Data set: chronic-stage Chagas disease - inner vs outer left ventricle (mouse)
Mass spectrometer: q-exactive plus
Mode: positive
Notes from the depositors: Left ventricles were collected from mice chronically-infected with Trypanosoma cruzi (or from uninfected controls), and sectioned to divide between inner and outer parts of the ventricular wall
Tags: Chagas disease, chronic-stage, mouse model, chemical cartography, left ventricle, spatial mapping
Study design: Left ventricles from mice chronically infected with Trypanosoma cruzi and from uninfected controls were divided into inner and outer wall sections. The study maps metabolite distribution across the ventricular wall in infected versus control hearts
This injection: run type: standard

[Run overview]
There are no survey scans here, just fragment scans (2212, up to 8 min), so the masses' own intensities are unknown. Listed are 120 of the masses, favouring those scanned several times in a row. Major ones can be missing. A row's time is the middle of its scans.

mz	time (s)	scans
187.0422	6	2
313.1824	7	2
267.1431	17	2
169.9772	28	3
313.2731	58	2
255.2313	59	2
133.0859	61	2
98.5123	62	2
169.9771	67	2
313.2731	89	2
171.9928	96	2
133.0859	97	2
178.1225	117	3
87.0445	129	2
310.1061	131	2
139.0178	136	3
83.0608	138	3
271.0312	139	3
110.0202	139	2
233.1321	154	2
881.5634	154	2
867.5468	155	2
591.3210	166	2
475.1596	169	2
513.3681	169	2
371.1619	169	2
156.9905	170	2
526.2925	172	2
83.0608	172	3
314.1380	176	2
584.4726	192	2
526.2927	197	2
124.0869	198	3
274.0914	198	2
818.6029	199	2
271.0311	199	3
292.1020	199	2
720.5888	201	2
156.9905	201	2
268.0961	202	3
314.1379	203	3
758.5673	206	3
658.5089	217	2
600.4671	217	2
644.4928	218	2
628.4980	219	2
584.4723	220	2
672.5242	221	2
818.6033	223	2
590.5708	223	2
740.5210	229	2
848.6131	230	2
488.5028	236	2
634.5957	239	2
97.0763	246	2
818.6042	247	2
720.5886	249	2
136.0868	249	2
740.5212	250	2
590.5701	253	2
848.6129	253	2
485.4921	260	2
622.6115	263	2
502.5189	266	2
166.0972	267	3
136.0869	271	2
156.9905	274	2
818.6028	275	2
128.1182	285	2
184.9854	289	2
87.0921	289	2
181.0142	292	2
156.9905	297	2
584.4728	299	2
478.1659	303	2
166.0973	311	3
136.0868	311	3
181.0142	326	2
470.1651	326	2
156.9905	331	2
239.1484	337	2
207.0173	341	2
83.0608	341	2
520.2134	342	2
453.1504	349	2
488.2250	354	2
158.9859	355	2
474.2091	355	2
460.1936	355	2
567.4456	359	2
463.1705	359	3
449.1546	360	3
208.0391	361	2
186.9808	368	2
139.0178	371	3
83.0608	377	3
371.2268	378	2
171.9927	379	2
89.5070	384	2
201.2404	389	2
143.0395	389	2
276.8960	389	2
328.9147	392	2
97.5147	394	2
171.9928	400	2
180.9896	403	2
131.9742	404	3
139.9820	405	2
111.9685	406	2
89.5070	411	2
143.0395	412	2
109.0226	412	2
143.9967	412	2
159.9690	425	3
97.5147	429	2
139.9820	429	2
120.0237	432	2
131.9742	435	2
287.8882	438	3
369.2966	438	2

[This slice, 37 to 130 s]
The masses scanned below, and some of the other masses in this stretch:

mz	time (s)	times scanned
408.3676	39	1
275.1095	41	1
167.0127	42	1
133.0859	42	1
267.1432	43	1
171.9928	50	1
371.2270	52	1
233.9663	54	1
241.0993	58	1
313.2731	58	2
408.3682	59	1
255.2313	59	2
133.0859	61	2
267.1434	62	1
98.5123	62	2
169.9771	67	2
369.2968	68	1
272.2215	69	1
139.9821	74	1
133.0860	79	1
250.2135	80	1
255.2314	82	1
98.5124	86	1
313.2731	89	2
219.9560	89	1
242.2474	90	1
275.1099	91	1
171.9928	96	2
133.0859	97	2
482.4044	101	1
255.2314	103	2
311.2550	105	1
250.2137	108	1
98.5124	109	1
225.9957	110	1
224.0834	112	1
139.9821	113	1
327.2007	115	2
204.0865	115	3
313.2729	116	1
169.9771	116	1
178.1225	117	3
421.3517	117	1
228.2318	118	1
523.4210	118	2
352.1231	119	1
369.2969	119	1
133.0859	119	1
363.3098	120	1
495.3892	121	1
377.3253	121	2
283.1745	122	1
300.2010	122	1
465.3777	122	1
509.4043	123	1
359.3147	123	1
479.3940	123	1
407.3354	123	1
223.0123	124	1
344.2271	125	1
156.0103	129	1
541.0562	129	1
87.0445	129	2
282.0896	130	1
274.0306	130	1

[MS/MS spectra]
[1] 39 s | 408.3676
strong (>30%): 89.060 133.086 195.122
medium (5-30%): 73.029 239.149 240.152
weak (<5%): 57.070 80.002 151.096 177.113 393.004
Fragments: 195.122 C8H19O5+, 73.029 C3H5O2+. [M+NH4]+ of C22H46O5; a weak lead is 2-[2-[2-(2-tetradecoxyethoxy)ethoxy]ethoxy]ethanol, CCCCCCCCCCCCCCOCCOCCOCCOCCO or something close to it. Confidence 0.51.
Ranked candidates for C22H46O5 [M+NH4]+:
- 2-[2-[2-(2-tetradecoxyethoxy)ethoxy]ethoxy]ethanol, CCCCCCCCCCCCCCOCCOCCOCCOCCO 0.37
- none of these 0.63

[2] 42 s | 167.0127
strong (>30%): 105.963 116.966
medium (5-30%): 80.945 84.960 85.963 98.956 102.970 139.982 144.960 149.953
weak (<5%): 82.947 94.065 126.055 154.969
Reads as inorganic or metal-containing ion. Confidence 0.80.

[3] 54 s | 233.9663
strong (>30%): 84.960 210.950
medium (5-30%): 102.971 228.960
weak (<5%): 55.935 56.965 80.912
Reads as inorganic or metal-containing ion. Confidence 0.80.

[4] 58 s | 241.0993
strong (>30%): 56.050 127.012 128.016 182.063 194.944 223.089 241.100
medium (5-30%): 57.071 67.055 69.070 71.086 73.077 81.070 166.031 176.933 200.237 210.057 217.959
Losses from the precursor: H2O to 223.089, CH5N to 210.057. Fragments with one fitting formula: 81.070 C6H9+, 73.077 C3H9N2+, 69.070 C5H9+, 67.055 C5H7+, 56.050 C3H6N+.

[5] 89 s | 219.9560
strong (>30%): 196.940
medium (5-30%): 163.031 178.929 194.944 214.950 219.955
Reads as inorganic or metal-containing ion. Confidence 0.65.

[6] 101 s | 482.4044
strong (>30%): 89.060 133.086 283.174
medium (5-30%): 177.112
Likely formula C25H52O7 ([M+NH4]+, ion C25H56NO7+). Confidence 0.88. Likely class: Organooxygen compounds.
Ranked candidates for C25H52O7 [M+NH4]+:
- CCCCCCCCCCCCCOCCOCCOCCOCCOCCOCCO 0.15
- CCCCCCCCCCCC(C)OCCOCCOCCOCCOCCOCCO (in silico) 0.08
- none of these 0.77

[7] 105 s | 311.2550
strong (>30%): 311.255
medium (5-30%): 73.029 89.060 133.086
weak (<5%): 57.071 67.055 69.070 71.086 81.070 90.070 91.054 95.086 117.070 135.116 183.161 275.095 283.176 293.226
Best ion formula, uncertain: C17H36NaO3+. Confidence 0.58.

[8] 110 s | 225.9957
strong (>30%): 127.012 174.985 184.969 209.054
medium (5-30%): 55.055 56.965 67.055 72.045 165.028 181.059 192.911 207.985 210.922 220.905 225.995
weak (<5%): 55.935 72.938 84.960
Losses from the precursor: H2O to 207.985.

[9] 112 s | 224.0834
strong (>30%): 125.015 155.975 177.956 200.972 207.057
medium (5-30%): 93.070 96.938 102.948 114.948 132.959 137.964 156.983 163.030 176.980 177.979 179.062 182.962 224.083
Losses from the precursor: NH3 to 207.057, CH3NO to 179.062. Best ion formula, uncertain: C12H15ClNO+. The call may need more than this one scan. Confidence 0.81.

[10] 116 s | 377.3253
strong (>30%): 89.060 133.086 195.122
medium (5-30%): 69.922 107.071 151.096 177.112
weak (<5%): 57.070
Likely formula C21H44O5 ([M+H]+, ion C21H45O5+). Confidence 0.97.
Ranked candidates for C21H44O5 [M+H]+:
- 2-[2-[2-(2-tridecoxyethoxy)ethoxy]ethoxy]ethanol, CCCCCCCCCCCCCOCCOCCOCCOCCO 0.46
- 2-[2-[2-[2-(11-methyldodecoxy)ethoxy]ethoxy]ethoxy]ethanol, CC(C)CCCCCCCCCCOCCOCCOCCOCCO 0.03
- none of these 0.51

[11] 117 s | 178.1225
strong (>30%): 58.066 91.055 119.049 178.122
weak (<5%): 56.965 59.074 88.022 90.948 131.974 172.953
Ion formula C11H16NO+; adduct and structure open. Confidence 1.00.
Ranked candidates for C11H16NO [M]+:
- (3-formylphenyl)methyl-trimethylazanium, C[N+](C)(C)Cc1cccc(C=O)c1 0.28
- (2-formylphenyl)methyl-trimethylazanium, C[N+](C)(C)Cc1ccccc1C=O 0.27
- trimethyl(phenacyl)azanium, C[N+](C)(C)CC(=O)c1ccccc1 0.16
- (4-formylphenyl)methyl-trimethylazanium, C[N+](C)(C)Cc1ccc(C=O)cc1 0.04
- none of these 0.25

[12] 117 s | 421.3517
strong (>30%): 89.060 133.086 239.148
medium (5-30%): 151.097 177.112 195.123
Assigned ions: 195.123 C8H19O5+, 151.097 C6H15O4+. Likely formula C23H48O6 ([M+H]+, ion C23H49O6+). Confidence 0.99. Likely class: Organooxygen compounds.
Ranked candidates for C23H48O6 [M+H]+:
- 2-[2-[2-[2-(2-tridecoxyethoxy)ethoxy]ethoxy]ethoxy]ethanol, CCCCCCCCCCCCCOCCOCCOCCOCCOCCO 0.16
- CCCCCCCCCCCC(C)OCCOCCOCCOCCOCCO (in silico) 0.08
- none of these 0.76

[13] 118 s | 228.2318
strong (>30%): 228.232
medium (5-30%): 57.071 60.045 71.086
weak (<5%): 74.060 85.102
Likely formula C14H29NO ([M+H]+, ion C14H30NO+). Confidence 0.93.
Ranked candidates for C14H29NO [M+H]+:
- N-dodecylacetamide, CCCCCCCCCCCCNC(C)=O 0.32
- none of these 0.68

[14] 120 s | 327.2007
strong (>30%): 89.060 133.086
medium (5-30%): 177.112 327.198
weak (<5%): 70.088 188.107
Peaks explained: 177.112 C8H17O4+, 133.086 C6H13O3+, 89.060 C4H9O2+. [M+H]+ of C14H30O8: heptaethylene glycol, OCCOCCOCCOCCOCCOCCOCCO, or an isomer much like it. Confidence 0.94. Likely class: Organooxygen compounds.
Ranked candidates for C14H30O8 [M+H]+:
- heptaethylene glycol, OCCOCCOCCOCCOCCOCCOCCO 0.49
- none of these 0.51

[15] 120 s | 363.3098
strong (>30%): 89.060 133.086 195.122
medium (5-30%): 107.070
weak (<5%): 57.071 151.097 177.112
Likely formula C20H42O5 ([M+H]+, ion C20H43O5+). Confidence 0.98. Likely class: Organooxygen compounds.

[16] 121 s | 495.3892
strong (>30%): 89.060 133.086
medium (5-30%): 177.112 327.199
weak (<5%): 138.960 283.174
Likely formula C26H54O8 ([M+H]+, ion C26H55O8+). Confidence 0.98. Likely class: Organooxygen compounds.
Ranked candidates for C26H54O8 [M+H]+:
- Dodecylheptaglycol, CCCCCCCCCCCCOCCOCCOCCOCCOCCOCCOCCO 0.37
- CCCCCCCC(CCCC)OCCOCCOCCOCCOCCOCCOCCO 0.04
- CCCCCCCCCCC(C)OCCOCCOCCOCCOCCOCCOCCO (in silico) 0.03
- none of these 0.56

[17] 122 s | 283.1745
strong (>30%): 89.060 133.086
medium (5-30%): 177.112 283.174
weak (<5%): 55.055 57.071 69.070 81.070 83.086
C12H26O7, seen as [M+H]+. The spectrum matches Hexaethylene glycol, OCCOCCOCCOCCOCCOCCO (MSI level 2).

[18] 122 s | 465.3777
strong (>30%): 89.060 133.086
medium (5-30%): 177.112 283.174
Likely formula C25H52O7 ([M+H]+, ion C25H53O7+). Confidence 0.99. Likely class: Organooxygen compounds.
Ranked candidates for C25H52O7 [M+H]+:
- CCCCCCCCCCCCCOCCOCCOCCOCCOCCOCCO 0.18
- CCCCCCCCCCCC(C)OCCOCCOCCOCCOCCOCCO (in silico) 0.09
- none of these 0.73

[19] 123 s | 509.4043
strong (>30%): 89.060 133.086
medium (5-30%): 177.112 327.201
Likely formula C27H56O8 ([M+H]+, ion C27H57O8+). Confidence 0.97. Likely class: Organooxygen compounds.
Ranked candidates for C27H56O8 [M+H]+:
- CCCCCCCCCCCCCOCCOCCOCCOCCOCCOCCOCCO 0.17
- CCCCCCCCCCCC(C)OCCOCCOCCOCCOCCOCCOCCO (in silico) 0.08
- CC(C)CCCCCCCCCCOCCOCCOCCOCCOCCOCCOCCO 0.04
- none of these 0.71

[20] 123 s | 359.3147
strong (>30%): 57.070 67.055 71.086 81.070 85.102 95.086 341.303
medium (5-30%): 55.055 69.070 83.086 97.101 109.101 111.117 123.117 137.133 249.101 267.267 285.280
Fragment formulas: 71.086 C5H11+, 57.070 C4H9+. [M+H]+ of MG 18:0, C21H42O4; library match, given at the level the spectrum supports.

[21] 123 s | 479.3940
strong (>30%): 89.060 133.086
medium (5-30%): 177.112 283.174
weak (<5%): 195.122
Likely formula C26H54O7 ([M+H]+, ion C26H55O7+). Confidence 0.98. Likely class: Organooxygen compounds.
Ranked candidates for C26H54O7 [M+H]+:
- 3,6,9,12,15,18-Hexaoxadotriacontan-1-ol, CCCCCCCCCCCCCCOCCOCCOCCOCCOCCOCCO 0.29
- CCCCCCCCCCCCC(C)OCCOCCOCCOCCOCCOCCO (in silico) 0.05
- none of these 0.66

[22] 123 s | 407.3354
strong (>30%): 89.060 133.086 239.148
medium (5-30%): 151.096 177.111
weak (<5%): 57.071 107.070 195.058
[M+H]+, C22H46O6, C(CCCCCCCCCC)COCCOCCOCCOCCOCCO, Laureth-5 [level 2] Chain, branch and double-bond positions are not determined. Belongs to Organooxygen compounds.

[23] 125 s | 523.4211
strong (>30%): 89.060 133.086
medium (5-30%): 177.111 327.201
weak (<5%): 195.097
Likely formula C28H58O8 ([M+H]+, ion C28H59O8+). Confidence 0.96. Likely class: Organooxygen compounds.

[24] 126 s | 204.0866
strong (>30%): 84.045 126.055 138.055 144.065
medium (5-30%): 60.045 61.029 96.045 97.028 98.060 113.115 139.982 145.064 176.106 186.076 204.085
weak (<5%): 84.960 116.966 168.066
[M+H-H2O]+ of N-acetylglucosamine (C8H15NO6); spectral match. CC(=O)NC1C(O)OC(CO)C(O)C1O The spectrum does not separate it from N-Acetyl-D-Mannosamine (CC(=O)NC(C=O)C(O)C(O)C(O)CO). Belongs to Organic oxygen compounds / Organooxygen compounds.

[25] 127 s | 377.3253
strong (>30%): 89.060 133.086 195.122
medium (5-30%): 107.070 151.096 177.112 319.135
Likely formula C21H44O5 ([M+H]+, ion C21H45O5+). Confidence 0.98. Likely class: Organooxygen compounds.
Ranked candidates for C21H44O5 [M+H]+:
- 2-[2-[2-(2-tridecoxyethoxy)ethoxy]ethoxy]ethanol, CCCCCCCCCCCCCOCCOCCOCCOCCO 0.46
- 2-[2-[2-[2-(11-methyldodecoxy)ethoxy]ethoxy]ethoxy]ethanol, CC(C)CCCCCCCCCCOCCOCCOCCOCCO 0.03
- none of these 0.51

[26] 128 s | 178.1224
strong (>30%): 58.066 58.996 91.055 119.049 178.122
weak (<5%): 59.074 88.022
Ion formula C11H16NO+; adduct and structure open. Confidence 1.00.
Ranked candidates for C11H16NO [M]+:
- (3-formylphenyl)methyl-trimethylazanium, C[N+](C)(C)Cc1cccc(C=O)c1 0.28
- (2-formylphenyl)methyl-trimethylazanium, C[N+](C)(C)Cc1ccccc1C=O 0.27
- trimethyl(phenacyl)azanium, C[N+](C)(C)CC(=O)c1ccccc1 0.16
- (4-formylphenyl)methyl-trimethylazanium, C[N+](C)(C)Cc1ccc(C=O)cc1 0.04
- none of these 0.25

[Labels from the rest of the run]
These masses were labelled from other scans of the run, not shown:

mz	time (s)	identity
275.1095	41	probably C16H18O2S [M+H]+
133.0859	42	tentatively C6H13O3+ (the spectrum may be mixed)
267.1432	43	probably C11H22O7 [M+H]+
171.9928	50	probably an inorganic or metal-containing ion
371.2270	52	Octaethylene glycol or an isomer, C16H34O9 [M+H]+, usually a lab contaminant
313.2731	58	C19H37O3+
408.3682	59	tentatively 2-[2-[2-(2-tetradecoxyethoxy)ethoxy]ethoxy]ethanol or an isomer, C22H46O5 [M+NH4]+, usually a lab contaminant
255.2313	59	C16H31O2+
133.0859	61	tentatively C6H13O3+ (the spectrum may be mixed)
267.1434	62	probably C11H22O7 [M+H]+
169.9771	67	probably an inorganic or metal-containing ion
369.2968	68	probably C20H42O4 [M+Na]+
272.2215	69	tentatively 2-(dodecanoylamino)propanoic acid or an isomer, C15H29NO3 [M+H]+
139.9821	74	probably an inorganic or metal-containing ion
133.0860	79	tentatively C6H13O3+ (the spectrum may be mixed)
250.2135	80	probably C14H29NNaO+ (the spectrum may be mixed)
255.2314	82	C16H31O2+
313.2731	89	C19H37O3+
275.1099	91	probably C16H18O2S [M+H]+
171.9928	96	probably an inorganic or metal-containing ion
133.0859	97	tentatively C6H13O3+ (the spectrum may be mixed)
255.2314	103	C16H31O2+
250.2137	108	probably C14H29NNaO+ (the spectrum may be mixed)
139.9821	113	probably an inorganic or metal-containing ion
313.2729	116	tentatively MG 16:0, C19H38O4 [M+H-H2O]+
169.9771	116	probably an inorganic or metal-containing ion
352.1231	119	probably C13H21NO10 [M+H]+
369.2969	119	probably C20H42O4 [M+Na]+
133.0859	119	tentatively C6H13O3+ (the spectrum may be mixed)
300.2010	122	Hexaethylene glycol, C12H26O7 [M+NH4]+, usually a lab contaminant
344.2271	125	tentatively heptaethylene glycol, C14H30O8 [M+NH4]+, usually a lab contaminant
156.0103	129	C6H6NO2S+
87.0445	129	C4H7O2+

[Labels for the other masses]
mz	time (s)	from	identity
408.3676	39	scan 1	tentatively 2-[2-[2-(2-tetradecoxyethoxy)ethoxy]ethoxy]ethanol or an isomer, C22H46O5 [M+NH4]+, usually a lab contaminant
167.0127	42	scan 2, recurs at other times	probably an inorganic or metal-containing ion (perhaps background, or a peak's tail)
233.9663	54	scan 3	probably an inorganic or metal-containing ion
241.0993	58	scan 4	unlabelled
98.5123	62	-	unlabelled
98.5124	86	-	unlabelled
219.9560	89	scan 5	probably an inorganic or metal-containing ion
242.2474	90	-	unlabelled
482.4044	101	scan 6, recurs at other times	probably C25H52O7 [M+NH4]+ (perhaps background, or a peak's tail)
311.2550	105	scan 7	tentatively C17H36NaO3+
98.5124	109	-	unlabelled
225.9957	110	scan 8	unlabelled
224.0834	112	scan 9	tentatively C12H15ClNO+
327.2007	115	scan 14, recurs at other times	heptaethylene glycol or an isomer, C14H30O8 [M+H]+, usually a lab contaminant (perhaps background, or a peak's tail)
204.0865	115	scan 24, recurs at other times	putatively N-acetylglucosamine or an isomer, C8H15NO6 [M+H-H2O]+ (perhaps background, or a peak's tail)
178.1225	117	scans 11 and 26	C11H16NO+
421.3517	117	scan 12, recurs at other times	probably C23H48O6 [M+H]+ (perhaps background, or a peak's tail)
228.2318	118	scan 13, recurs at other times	probably C14H29NO [M+H]+ (perhaps background, or a peak's tail)
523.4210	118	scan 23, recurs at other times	probably C28H58O8 [M+H]+ (perhaps background, or a peak's tail)
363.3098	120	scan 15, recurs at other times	probably C20H42O5 [M+H]+ (perhaps background, or a peak's tail)
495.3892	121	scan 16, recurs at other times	probably C26H54O8 [M+H]+ (perhaps background, or a peak's tail)
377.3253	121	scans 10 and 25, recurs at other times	probably C21H44O5 [M+H]+ (perhaps background, or a peak's tail)
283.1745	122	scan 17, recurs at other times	putatively Hexaethylene glycol, C12H26O7 [M+H]+, usually a lab contaminant (perhaps background, or a peak's tail)
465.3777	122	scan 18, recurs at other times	probably C25H52O7 [M+H]+ (perhaps background, or a peak's tail)
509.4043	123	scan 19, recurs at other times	probably C27H56O8 [M+H]+ (perhaps background, or a peak's tail)
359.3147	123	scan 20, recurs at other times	putatively MG 18:0, C21H42O4 [M+H]+ (perhaps background, or a peak's tail)
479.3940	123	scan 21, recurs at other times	probably C26H54O7 [M+H]+ (perhaps background, or a peak's tail)
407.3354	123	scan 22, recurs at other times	putatively Laureth-5 or an isomer, C22H46O6 [M+H]+, usually a lab contaminant (perhaps background, or a peak's tail)
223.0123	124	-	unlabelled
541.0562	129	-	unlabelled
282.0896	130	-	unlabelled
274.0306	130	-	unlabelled